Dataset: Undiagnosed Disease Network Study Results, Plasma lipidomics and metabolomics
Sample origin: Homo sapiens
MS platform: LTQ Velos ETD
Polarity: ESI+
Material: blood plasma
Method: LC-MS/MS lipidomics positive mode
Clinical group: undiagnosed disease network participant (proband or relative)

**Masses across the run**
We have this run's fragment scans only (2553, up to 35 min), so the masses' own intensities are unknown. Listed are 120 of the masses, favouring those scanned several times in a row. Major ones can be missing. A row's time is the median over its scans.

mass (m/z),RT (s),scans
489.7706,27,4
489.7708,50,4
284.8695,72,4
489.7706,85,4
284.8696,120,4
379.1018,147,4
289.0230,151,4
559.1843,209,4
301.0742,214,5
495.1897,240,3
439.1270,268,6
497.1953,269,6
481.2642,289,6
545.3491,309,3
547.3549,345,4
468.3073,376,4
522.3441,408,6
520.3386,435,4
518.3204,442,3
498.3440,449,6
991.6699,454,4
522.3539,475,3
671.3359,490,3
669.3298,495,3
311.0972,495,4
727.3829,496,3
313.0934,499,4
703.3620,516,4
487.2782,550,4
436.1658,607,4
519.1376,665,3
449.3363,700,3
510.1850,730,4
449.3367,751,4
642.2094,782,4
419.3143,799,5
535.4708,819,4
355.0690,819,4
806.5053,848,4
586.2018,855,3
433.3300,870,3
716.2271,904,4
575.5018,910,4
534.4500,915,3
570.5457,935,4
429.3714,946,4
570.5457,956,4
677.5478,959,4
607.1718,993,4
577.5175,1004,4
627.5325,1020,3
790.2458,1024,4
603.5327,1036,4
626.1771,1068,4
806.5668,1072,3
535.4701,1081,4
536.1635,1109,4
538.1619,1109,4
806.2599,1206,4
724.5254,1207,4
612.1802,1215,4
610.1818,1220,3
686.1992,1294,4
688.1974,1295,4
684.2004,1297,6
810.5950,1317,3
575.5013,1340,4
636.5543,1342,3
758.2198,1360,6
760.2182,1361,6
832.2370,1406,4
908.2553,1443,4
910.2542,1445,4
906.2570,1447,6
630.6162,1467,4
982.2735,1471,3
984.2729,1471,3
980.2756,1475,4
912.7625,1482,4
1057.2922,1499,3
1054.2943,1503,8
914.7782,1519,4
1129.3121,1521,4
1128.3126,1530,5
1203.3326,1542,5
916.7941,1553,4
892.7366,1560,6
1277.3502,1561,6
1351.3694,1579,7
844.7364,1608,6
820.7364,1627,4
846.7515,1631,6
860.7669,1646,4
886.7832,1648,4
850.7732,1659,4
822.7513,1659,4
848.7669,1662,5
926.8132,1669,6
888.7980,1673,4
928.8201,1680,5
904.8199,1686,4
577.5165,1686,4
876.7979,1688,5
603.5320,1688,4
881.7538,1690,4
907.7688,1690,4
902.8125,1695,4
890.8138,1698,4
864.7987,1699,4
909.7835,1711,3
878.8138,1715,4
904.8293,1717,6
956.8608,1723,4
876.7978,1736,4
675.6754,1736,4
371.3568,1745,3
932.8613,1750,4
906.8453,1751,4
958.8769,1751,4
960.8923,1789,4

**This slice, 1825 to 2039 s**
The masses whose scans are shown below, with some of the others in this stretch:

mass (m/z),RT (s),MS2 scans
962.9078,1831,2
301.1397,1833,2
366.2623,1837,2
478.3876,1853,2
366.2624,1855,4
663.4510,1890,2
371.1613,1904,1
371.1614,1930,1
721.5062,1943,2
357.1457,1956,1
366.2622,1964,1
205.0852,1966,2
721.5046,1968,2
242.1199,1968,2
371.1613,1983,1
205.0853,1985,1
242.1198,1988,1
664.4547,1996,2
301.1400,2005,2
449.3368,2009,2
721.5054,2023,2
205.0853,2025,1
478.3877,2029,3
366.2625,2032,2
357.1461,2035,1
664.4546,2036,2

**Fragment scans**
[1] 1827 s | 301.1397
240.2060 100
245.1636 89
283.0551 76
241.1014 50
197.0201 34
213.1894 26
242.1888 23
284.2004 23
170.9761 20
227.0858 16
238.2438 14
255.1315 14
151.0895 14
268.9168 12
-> Tentative composition C16H22NaO4+. A better scan would help confirm this.

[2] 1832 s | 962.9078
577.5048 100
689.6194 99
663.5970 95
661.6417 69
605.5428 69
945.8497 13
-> Tentative composition C61H120NO6+.

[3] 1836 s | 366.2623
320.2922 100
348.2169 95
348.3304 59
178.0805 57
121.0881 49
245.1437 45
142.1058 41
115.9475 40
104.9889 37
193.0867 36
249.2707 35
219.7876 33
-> Tentative composition C21H36NO4+. A better scan would help confirm this.

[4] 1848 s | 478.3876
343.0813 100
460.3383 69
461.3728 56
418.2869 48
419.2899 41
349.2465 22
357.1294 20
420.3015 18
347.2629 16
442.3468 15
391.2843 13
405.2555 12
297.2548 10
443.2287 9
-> Tentative composition C29H52NO4+. Some main peaks are unassigned, so the spectrum may be mixed.

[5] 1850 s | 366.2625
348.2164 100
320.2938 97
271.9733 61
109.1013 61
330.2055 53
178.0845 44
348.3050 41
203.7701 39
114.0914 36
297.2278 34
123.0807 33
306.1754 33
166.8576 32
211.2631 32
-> Tentative composition C21H36NO4+. A better scan would help confirm this.

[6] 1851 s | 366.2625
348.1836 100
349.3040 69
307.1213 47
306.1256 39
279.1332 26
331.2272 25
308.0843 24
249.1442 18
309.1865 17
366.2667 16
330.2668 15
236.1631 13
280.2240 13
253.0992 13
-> Losses from the precursor: H2O + NH3 to 331.2272. Tentative composition C21H36NO4+. Some main peaks are unassigned, so the spectrum may be mixed.

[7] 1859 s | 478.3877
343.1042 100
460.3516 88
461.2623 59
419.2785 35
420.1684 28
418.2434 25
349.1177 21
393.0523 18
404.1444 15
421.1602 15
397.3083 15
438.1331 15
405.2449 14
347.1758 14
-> Tentative composition C29H52NO4+. Some main peaks are unassigned, so the spectrum may be mixed.

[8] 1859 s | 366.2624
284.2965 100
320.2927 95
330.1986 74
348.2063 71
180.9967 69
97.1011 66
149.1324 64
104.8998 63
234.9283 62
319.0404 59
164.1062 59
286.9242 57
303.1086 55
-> Tentative composition C21H36NO4+.

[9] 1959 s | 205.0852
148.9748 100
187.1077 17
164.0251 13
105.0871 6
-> Tentative composition C12H13O3+. A better scan would help confirm this. Some main peaks are unassigned, so the spectrum may be mixed.

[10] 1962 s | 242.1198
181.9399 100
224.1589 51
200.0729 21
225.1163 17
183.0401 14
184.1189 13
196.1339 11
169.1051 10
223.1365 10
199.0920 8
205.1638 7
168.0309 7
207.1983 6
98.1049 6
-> Losses from the precursor: C3H6 to 200.0729. Tentative composition C12H20NO2S+. A better scan would help confirm this. Some main peaks are unassigned, so the spectrum may be mixed.

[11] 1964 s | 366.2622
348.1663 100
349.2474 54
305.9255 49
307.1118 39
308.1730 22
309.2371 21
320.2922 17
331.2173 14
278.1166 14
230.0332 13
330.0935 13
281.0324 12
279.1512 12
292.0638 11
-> Tentative composition C21H36NO4+. A better scan would help confirm this. Some main peaks are unassigned, so the spectrum may be mixed.

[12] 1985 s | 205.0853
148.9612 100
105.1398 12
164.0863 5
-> The ion is C12H13O3+. A better scan would help confirm this. Some main peaks are unassigned, so the spectrum may be mixed.

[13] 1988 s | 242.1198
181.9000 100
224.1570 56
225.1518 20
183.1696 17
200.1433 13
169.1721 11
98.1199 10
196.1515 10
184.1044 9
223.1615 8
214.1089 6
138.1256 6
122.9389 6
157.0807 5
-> Tentative composition C12H20NO2S+. A better scan would help confirm this. Some main peaks are unassigned, so the spectrum may be mixed.

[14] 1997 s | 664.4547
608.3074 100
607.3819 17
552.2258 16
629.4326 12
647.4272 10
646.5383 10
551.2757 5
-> Tentative composition C42H64O4P+. The selected precursor is its M+1 isotope peak.

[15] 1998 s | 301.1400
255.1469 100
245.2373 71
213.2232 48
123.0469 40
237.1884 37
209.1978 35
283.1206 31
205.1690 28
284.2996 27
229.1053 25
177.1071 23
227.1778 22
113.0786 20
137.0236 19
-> Tentative composition C16H22NaO4+. A better scan would help confirm this.

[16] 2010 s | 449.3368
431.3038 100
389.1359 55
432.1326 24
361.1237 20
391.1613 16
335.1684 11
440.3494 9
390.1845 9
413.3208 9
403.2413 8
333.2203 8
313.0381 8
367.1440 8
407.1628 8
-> Tentative composition C26H45N2O4+. A better scan would help confirm this.

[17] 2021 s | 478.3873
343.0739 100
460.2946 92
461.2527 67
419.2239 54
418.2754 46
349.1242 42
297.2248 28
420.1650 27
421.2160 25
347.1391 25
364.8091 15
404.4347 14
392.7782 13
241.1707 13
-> Tentative composition C29H52NO4+. Some main peaks are unassigned, so the spectrum may be mixed.

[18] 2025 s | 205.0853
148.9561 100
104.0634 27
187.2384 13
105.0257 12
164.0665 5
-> Tentative composition C12H13O3+. A better scan would help confirm this. Some main peaks are unassigned, so the spectrum may be mixed.

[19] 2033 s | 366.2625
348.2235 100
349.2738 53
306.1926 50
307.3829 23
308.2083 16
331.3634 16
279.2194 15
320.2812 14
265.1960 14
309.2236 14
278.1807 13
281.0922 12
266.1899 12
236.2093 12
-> Tentative composition C21H36NO4+. Some main peaks are unassigned, so the spectrum may be mixed.

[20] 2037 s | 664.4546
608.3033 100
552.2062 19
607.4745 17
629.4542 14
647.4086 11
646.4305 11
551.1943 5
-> Tentative composition C42H64O4P+. The selected precursor is its M+1 isotope peak.

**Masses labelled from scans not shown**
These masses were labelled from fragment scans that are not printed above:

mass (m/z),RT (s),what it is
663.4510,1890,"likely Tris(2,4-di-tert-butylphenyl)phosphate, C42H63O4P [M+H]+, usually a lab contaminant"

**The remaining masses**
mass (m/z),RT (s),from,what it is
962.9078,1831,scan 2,tentatively C61H120NO6+
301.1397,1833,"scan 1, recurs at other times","tentatively C16H22NaO4+ (perhaps background, or a peak's tail)"
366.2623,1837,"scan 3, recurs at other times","tentatively C21H36NO4+ (perhaps background, or a peak's tail)"
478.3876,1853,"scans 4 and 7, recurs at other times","tentatively C29H52NO4+ (the spectrum may be mixed) (perhaps background, or a peak's tail)"
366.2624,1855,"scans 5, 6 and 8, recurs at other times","tentatively C21H36NO4+ (perhaps background, or a peak's tail)"
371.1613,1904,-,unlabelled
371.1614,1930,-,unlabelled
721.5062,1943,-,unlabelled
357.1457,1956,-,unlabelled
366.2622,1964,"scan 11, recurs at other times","tentatively C21H36NO4+ (the spectrum may be mixed) (perhaps background, or a peak's tail)"
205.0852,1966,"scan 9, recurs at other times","tentatively C12H13O3+ (the spectrum may be mixed) (perhaps background, or a peak's tail)"
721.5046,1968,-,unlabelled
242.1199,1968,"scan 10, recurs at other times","tentatively C12H20NO2S+ (the spectrum may be mixed) (perhaps background, or a peak's tail)"
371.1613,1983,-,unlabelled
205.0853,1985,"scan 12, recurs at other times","probably C12H13O3+ (the spectrum may be mixed) (perhaps background, or a peak's tail)"
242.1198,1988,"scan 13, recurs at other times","tentatively C12H20NO2S+ (the spectrum may be mixed) (perhaps background, or a peak's tail)"
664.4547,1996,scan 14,perhaps an isotope peak of C42H64O4P+
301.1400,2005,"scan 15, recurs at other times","tentatively C16H22NaO4+ (perhaps background, or a peak's tail)"
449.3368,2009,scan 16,tentatively C26H45N2O4+
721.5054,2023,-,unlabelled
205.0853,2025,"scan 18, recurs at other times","tentatively C12H13O3+ (the spectrum may be mixed) (perhaps background, or a peak's tail)"
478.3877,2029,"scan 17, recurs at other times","tentatively C29H52NO4+ (the spectrum may be mixed) (perhaps background, or a peak's tail)"
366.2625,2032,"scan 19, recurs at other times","tentatively C21H36NO4+ (the spectrum may be mixed) (perhaps background, or a peak's tail)"
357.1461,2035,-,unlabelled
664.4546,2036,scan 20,perhaps an isotope peak of C42H64O4P+